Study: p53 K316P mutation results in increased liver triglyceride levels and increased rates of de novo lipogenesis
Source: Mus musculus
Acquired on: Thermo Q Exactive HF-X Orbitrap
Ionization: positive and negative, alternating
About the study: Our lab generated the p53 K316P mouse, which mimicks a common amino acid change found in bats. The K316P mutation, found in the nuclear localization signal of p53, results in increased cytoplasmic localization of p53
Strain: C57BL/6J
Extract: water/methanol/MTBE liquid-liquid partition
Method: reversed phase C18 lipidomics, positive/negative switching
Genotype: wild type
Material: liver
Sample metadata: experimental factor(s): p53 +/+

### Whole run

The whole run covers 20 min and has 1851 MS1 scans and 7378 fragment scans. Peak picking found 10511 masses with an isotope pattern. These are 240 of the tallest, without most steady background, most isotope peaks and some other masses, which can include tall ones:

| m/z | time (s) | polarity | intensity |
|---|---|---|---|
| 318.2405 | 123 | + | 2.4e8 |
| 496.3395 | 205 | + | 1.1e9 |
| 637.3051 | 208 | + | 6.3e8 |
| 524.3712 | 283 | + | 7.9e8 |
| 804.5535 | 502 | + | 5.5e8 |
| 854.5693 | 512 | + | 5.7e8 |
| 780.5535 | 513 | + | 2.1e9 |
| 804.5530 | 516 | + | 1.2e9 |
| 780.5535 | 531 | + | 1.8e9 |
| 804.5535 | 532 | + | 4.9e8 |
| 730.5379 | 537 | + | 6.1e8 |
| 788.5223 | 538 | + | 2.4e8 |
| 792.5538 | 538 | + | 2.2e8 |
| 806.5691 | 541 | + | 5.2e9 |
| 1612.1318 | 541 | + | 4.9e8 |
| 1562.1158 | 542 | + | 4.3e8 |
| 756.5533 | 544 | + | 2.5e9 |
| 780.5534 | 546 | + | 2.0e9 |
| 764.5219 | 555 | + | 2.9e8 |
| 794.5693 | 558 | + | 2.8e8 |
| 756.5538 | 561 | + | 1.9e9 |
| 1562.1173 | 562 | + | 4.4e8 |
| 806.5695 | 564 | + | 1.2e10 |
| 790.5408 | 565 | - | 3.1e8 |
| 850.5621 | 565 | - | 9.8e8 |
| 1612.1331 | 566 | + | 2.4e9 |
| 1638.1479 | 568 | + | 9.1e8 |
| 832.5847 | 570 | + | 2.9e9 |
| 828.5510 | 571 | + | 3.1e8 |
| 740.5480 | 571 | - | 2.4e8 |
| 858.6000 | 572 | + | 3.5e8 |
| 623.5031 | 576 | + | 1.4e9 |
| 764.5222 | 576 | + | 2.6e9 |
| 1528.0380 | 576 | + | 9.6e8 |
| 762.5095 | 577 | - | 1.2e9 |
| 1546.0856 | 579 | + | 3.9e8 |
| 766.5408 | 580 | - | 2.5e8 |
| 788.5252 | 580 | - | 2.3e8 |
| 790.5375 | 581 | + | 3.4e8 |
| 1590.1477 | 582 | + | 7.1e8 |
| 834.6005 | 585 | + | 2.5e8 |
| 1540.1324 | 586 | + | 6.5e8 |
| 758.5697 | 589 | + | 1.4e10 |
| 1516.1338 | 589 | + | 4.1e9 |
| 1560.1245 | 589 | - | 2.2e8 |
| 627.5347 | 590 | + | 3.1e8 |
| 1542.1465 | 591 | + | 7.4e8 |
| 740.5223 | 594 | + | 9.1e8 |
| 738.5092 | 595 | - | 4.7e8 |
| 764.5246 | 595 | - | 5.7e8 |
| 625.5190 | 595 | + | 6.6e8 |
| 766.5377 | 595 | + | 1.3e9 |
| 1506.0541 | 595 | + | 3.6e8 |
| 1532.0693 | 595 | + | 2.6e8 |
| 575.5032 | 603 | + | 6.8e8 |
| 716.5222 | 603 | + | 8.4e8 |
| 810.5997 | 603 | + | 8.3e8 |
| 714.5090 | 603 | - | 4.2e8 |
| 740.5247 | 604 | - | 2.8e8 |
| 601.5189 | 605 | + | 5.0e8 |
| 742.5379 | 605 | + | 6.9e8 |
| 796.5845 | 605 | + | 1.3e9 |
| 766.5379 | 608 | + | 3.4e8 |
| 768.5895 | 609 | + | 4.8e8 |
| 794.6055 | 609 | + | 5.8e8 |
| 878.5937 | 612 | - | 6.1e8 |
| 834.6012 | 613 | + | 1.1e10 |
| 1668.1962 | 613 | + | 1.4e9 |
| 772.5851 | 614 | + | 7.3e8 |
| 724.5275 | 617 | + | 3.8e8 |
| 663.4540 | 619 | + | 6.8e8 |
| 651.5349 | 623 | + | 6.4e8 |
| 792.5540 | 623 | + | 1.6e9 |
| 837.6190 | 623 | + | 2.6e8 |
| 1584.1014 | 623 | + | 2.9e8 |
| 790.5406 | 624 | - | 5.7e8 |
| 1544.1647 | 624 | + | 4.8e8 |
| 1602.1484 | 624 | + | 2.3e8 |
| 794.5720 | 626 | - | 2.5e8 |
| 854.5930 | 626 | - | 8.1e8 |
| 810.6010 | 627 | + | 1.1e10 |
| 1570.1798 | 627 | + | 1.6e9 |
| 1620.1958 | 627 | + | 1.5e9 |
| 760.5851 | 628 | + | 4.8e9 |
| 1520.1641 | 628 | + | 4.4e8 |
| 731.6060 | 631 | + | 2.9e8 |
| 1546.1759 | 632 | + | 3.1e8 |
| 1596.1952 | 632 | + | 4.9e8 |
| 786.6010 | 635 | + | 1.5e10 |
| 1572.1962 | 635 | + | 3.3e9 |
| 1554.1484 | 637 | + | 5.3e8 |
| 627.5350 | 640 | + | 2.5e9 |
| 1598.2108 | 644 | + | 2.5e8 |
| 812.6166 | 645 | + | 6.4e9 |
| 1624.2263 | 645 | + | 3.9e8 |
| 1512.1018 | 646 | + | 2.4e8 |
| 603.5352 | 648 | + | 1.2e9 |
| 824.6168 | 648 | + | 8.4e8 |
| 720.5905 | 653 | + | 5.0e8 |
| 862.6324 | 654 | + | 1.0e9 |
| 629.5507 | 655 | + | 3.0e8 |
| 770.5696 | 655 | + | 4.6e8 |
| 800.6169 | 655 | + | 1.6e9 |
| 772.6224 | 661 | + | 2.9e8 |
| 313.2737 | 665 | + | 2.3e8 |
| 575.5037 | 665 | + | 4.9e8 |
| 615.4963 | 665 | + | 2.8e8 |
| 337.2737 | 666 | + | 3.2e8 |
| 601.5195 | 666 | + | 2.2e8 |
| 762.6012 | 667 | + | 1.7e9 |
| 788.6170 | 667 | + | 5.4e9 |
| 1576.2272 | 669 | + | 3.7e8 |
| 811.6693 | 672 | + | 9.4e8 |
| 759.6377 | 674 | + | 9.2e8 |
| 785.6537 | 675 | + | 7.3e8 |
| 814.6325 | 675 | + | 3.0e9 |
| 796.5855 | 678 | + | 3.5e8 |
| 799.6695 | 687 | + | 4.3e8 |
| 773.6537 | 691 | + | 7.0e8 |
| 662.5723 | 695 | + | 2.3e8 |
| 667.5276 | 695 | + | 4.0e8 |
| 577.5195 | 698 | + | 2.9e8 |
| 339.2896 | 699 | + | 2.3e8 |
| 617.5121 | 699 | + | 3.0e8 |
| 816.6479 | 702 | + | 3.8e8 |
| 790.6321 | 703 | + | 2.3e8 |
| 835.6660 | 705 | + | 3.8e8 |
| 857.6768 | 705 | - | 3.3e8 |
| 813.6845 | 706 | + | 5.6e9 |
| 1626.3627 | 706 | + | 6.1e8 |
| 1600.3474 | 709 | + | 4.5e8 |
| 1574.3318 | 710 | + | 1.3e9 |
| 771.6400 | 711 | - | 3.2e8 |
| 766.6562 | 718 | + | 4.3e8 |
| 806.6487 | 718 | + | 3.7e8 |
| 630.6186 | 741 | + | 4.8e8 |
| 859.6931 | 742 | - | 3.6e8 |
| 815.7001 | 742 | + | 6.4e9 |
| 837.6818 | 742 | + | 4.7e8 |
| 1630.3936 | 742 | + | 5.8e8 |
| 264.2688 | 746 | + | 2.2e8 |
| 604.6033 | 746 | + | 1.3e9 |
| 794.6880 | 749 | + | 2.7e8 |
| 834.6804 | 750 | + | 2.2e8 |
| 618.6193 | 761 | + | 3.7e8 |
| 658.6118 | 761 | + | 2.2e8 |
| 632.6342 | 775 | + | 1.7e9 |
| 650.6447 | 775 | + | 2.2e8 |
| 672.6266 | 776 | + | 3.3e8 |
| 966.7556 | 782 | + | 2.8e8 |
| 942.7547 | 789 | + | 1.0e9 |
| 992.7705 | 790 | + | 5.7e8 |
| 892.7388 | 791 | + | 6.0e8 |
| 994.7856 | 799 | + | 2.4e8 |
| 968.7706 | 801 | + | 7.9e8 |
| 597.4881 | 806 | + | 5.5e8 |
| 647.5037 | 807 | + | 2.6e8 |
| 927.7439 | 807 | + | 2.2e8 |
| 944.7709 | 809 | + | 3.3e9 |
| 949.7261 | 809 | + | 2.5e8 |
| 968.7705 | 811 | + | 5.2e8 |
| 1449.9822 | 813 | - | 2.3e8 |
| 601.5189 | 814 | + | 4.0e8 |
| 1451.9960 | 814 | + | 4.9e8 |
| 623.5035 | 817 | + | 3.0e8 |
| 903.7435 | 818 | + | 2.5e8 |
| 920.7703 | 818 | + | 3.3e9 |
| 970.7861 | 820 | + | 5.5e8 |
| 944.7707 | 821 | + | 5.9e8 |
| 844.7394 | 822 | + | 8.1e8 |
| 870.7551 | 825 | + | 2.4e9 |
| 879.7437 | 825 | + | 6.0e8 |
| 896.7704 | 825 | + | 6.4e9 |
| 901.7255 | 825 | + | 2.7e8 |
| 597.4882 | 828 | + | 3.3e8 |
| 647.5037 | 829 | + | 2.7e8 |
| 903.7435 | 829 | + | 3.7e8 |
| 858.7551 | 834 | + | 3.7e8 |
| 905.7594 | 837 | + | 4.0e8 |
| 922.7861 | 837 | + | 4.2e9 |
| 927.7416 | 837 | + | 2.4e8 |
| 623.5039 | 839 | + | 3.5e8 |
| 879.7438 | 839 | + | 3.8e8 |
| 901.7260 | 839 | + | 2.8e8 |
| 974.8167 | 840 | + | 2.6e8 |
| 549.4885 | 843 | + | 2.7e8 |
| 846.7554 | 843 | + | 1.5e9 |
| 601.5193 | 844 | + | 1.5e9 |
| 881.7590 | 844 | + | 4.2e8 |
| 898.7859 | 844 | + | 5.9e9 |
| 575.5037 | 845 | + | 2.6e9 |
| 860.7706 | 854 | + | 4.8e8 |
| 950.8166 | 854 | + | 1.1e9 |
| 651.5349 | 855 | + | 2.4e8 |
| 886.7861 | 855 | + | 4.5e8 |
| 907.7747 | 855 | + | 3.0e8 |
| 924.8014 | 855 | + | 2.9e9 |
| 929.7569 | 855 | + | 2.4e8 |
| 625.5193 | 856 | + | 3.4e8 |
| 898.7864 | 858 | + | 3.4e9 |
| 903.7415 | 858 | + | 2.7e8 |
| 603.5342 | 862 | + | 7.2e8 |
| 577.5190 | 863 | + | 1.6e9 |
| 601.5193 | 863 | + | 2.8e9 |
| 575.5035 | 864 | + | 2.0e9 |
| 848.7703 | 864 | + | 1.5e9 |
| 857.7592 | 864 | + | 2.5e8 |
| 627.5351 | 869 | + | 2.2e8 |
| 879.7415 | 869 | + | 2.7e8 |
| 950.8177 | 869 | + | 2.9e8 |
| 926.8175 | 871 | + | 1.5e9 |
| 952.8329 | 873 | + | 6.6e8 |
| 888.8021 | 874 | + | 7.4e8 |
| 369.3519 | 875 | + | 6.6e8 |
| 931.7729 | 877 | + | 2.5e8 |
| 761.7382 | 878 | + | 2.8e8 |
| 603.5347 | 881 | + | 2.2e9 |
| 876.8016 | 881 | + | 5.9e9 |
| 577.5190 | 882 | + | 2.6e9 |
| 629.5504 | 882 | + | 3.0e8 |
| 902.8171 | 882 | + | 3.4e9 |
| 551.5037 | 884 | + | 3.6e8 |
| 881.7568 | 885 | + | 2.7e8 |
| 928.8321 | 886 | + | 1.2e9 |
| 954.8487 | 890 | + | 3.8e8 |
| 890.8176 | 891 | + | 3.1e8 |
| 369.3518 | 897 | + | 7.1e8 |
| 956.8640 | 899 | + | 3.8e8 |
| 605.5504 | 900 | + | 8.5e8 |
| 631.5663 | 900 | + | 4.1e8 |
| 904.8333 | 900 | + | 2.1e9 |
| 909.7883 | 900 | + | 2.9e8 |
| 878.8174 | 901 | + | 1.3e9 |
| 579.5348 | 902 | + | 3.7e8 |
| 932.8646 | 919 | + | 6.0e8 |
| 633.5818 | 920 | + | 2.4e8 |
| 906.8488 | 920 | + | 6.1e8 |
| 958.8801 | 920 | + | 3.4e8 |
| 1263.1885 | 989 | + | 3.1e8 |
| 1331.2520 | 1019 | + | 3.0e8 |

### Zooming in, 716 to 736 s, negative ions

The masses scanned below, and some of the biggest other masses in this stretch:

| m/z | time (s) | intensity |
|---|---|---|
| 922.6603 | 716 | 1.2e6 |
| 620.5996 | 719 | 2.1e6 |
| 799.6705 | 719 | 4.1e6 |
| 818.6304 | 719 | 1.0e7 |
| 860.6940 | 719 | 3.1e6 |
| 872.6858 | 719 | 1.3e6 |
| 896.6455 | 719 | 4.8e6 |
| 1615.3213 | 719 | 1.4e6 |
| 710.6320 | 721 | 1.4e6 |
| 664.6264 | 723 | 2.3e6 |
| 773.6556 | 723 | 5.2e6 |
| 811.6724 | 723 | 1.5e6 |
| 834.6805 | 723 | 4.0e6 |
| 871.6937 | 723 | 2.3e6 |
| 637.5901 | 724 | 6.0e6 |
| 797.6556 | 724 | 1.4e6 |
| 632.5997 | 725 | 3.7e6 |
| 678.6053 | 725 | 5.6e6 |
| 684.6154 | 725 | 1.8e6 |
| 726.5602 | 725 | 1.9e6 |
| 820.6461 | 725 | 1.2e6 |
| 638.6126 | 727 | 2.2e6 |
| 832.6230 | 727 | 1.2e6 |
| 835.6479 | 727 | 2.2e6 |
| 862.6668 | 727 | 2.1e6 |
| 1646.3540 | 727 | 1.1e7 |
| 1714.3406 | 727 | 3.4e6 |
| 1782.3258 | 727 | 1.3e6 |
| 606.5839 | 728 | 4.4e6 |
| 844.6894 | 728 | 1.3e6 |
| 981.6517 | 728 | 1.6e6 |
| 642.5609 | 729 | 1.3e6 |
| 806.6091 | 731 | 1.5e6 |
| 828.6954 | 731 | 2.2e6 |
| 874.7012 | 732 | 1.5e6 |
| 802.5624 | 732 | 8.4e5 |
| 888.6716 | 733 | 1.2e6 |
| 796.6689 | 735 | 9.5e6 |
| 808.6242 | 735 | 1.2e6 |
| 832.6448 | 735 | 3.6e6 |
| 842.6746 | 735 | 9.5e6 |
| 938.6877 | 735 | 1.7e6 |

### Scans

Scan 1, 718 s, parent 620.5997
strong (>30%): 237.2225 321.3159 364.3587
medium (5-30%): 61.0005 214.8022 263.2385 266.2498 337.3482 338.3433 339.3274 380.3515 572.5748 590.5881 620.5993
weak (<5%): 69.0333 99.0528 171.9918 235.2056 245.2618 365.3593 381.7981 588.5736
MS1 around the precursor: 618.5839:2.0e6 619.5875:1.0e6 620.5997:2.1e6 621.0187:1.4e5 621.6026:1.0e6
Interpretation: A weak lead: Cer 40:1;O2, C40H79NO3, [M-H]-.
Peak formulas, by exact mass: 237.2225 = C16H29O-; 263.2385 = C18H31O-; 266.2498 = C17H32NO-; 337.3482 = C23H45O-; 338.3433 = C22H44NO-; 339.3274 = C22H43O2-; 364.3587 = C24H46NO-; 588.5736 = C39H74NO2- (loss of CH4O); 590.5881 = C39H76NO2- (loss of CH2O); 620.5993 = precursor

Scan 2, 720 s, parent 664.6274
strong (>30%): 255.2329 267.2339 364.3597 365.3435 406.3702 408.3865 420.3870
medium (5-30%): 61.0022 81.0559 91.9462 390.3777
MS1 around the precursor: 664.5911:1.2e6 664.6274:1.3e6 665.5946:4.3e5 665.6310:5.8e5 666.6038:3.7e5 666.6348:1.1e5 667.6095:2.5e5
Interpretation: A weak lead: Cer 42:1;O3, C42H83NO4, [M-H]-.
Peak formulas, by exact mass: 255.2329 = C16H31O2-; 267.2339 = C17H31O2-; 364.3597 = C24H46NO-; 365.3435 = C24H45O2-; 406.3702 = C26H48NO2-; 408.3865 = C26H50NO2-; 420.3870 = C27H50NO2-

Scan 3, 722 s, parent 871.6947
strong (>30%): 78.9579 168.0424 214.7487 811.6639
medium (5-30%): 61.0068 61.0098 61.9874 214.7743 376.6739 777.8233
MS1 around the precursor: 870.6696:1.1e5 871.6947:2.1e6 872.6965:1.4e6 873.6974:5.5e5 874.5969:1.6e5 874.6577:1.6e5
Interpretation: Ion formula probably C49H96N2O8P-. A better scan would help confirm this.

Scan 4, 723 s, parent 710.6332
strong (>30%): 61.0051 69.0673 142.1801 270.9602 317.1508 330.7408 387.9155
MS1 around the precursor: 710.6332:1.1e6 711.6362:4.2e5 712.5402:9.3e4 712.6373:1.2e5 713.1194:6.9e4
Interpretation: Comes out with scan 2, and the two masses fit one molecule, C42H83NO4, as [M-H]- there and [M+HCOO]- here. So this ion is probably C43H84NO6-.

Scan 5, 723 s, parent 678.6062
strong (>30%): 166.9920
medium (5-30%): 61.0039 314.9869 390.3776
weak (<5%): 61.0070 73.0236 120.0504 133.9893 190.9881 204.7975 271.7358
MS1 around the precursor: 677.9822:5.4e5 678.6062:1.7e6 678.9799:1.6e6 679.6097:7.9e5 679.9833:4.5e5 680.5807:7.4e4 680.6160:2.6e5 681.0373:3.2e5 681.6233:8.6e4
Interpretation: Ion formula probably C42H80NO5-. This ion alone may not settle the call. Some main peaks are unassigned, so the spectrum may be mixed. The spectrum may be mixed.

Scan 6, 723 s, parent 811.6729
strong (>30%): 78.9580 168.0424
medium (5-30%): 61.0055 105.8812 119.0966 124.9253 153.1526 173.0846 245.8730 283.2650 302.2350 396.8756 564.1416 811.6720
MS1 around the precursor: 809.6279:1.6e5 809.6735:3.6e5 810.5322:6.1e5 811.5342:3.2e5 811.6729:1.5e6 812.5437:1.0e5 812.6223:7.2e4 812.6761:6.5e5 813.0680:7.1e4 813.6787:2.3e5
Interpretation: Ion formula probably C47H92N2O6P-.

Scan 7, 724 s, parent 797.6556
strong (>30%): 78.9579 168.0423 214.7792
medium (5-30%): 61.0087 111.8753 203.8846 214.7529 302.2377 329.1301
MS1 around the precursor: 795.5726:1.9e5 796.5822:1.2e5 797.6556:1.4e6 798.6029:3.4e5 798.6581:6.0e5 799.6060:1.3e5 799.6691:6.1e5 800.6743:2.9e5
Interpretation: Ion formula probably C46H90N2O6P-.

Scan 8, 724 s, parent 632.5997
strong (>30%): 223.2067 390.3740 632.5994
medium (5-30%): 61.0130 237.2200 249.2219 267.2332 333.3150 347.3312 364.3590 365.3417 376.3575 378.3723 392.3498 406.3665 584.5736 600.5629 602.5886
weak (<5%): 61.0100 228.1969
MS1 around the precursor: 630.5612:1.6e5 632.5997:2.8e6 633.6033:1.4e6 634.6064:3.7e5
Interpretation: Tentative formulas, best first: C41H78NO3-, score 0.72. The first would be C41H79NO3 as [M-H]-. Assuming C41H78NO3-: peaks explained: 602.5886 C40H76NO2-, 390.3740 C26H48NO-, 364.3590 C24H46NO-, 267.2332 C17H31O2-, 228.1969 C13H26NO2-, 223.2067 C15H27O-.

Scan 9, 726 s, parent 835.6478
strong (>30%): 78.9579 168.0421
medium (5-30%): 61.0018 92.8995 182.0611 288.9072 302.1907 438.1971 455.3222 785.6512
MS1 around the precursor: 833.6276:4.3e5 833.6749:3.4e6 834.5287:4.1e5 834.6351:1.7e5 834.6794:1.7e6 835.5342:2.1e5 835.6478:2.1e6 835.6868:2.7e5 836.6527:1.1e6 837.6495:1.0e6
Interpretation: Ion formula probably C46H93ClN2O6P-.

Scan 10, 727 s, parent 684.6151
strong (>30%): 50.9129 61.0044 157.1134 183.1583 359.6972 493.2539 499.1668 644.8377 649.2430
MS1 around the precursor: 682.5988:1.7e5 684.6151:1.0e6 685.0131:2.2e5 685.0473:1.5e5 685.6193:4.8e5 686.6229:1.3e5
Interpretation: Ion formula probably C41H82NO6-. A better scan would help confirm this. Some main peaks are unassigned, so the spectrum may be mixed.

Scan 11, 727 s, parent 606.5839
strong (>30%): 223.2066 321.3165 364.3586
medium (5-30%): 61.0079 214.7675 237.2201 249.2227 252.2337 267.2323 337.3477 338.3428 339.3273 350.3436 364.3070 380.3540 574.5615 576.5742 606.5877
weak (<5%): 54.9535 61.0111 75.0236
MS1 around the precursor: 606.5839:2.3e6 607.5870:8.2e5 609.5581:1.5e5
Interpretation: Ion formula C39H76NO3-; adduct and structure open. Likely class: Sphingolipids.
Peak formulas, by exact mass: 223.2066 = C15H27O-; 249.2227 = C17H29O-; 252.2337 = C16H30NO-; 321.3165 = C22H41O-; 337.3477 = C23H45O-; 338.3428 = C22H44NO-; 339.3273 = C22H43O2-; 350.3436 = C23H44NO-; 364.3586 = C24H46NO-; 380.3540 = C24H46NO2-; 574.5615 = C38H72NO2- (loss of CH4O); 576.5742 = C38H74NO2- (loss of CH2O); 606.5877 = precursor

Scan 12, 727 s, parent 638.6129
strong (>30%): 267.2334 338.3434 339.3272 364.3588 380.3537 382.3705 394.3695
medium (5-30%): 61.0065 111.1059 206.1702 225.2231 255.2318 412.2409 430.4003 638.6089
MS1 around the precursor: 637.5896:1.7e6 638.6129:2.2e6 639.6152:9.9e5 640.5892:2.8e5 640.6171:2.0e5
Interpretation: Ion formula probably C40H80NO4-. This ion alone may not settle the call.
Peak formulas, by exact mass: 225.2231 = C15H29O-; 267.2334 = C17H31O2-; 338.3434 = C22H44NO-; 339.3272 = C22H43O2-; 364.3588 = C24H46NO-; 380.3537 = C24H46NO2-; 382.3705 = C24H48NO2-; 394.3695 = C25H48NO2-; 638.6089 = precursor

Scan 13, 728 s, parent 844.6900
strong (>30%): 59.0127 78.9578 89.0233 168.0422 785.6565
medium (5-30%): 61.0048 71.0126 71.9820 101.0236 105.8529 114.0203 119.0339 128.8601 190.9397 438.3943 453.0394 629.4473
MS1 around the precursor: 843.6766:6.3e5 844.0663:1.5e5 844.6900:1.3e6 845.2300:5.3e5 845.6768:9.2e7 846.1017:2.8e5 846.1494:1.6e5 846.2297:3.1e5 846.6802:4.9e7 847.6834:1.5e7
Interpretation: Ion formula probably C48H94NO10-.

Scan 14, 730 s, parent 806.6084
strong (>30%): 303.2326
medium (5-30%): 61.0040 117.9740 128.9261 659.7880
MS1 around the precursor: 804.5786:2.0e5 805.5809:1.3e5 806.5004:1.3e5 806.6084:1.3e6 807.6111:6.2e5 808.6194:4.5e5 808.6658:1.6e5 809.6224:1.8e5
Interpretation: Probably PE O-42:5, C47H86NO7P, as [M-H]-.
Peak formulas, by exact mass: 303.2326 = C20H31O2-

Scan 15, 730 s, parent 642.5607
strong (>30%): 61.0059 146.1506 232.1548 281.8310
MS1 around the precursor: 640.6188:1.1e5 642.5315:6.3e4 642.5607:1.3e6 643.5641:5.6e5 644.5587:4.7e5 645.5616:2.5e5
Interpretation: Ion formula C39H77ClNO3-; adduct and structure open. This ion alone may not settle the call. Some main peaks are unassigned, so the spectrum may be mixed.

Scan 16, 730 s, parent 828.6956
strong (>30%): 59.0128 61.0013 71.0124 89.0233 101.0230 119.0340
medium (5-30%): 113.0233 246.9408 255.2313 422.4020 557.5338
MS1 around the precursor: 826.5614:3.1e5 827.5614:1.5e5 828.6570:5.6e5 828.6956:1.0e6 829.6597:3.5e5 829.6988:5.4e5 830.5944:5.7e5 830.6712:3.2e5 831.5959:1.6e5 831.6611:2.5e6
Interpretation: Ion formula probably C48H94NO9-. This ion alone may not settle the call.

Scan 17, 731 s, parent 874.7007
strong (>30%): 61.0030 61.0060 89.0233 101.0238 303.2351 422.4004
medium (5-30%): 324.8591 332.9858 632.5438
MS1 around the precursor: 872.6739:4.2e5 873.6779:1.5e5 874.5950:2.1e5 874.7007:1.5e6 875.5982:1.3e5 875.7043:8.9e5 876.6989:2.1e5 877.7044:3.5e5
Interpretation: Ion formula probably C49H96NO11-.

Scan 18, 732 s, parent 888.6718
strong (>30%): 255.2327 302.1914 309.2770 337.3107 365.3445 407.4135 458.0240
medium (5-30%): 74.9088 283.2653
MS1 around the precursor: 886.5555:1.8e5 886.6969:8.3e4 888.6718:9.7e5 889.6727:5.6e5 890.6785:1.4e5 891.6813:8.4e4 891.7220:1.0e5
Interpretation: Ion formula C49H95NO10P-; adduct and structure open. Likely class: Glycerophospholipids.
Peak formulas, by exact mass: 255.2327 = C16H31O2-; 283.2653 = C18H35O2-; 365.3445 = C24H45O2-

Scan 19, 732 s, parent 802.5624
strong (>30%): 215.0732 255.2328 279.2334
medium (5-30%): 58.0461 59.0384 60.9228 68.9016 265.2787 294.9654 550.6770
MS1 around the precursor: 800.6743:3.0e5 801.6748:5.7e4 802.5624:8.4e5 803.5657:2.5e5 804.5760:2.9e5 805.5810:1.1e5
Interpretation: A weak lead: PC 34:2, C42H80NO8P, [M+HCOO]-.
Peak formulas, by exact mass: 215.0732 = C13H11O3-; 255.2328 = C16H31O2-; 279.2334 = C18H31O2-

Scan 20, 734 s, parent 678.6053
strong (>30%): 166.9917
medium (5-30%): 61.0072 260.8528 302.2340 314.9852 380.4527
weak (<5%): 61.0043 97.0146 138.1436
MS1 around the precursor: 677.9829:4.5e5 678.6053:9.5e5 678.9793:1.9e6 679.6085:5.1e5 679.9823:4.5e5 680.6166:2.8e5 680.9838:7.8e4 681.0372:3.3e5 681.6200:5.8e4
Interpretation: Ion formula probably C42H80NO5-. This ion alone may not settle the call. Some main peaks are unassigned, so the spectrum may be mixed. The spectrum may be mixed.

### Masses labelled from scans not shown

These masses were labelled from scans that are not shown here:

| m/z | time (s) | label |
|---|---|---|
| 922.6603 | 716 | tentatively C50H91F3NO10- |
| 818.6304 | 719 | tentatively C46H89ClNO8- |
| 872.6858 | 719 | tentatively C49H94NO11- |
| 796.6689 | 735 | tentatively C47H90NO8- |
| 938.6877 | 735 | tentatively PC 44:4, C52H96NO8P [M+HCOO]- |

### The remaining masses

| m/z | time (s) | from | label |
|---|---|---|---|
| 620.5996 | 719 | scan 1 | tentatively Cer 40:1;O2, C40H79NO3 [M-H]- |
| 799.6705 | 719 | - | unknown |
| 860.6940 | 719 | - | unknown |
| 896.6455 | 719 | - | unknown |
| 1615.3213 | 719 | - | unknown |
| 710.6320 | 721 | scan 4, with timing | probably [M+HCOO]- of the molecule that gives 664.6264 (tentatively Cer 42:1;O3) |
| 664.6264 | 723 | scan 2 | tentatively Cer 42:1;O3, C42H83NO4 [M-H]- |
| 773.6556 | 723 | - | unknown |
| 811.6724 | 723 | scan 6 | tentatively C47H92N2O6P- |
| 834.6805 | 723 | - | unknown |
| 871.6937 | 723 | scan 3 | tentatively C49H96N2O8P- |
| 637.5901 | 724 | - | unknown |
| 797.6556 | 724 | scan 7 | tentatively C46H90N2O6P- |
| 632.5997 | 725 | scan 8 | unknown |
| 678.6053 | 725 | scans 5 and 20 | tentatively C42H80NO5- (the spectrum may be mixed) |
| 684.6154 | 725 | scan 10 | tentatively C41H82NO6- (the spectrum may be mixed) |
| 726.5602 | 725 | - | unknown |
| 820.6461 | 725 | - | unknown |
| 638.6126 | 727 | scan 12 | tentatively C40H80NO4- |
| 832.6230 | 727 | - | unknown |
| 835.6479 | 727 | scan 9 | tentatively C46H93ClN2O6P- |
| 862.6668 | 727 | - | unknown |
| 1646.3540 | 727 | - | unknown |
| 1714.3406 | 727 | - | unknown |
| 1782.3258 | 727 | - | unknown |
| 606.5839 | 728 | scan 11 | C39H76NO3- |
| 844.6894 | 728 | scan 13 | tentatively C48H94NO10- |
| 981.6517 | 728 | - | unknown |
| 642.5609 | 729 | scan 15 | probably C39H77ClNO3- (the spectrum may be mixed) |
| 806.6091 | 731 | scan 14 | likely PE O-42:5, C47H86NO7P [M-H]- |
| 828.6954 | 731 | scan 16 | tentatively C48H94NO9- |
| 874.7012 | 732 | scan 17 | tentatively C49H96NO11- |
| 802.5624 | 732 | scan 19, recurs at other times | tentatively PC 34:2, C42H80NO8P [M+HCOO]- (perhaps background, or a peak's tail) |
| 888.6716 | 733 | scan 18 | C49H95NO10P- |
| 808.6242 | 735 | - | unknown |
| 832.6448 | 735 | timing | probably [M+Cl]- of the molecule that gives 796.6689 (tentatively C47H91NO8) |
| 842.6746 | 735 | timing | probably [M+HCOO]- of the molecule that gives 796.6689 (tentatively C47H91NO8) |

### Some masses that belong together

- At 723 s, 2 masses probably come from one molecule, tentatively Cer 42:1;O3 (C42H83NO4): 664.6264 [M-H]- and 710.6320 [M+HCOO]-.
- At 735 s, 3 masses probably come from one molecule, C47H91NO8: 796.6689 [M-H]-, 842.6746 [M+HCOO]- and 832.6448 [M+Cl]-.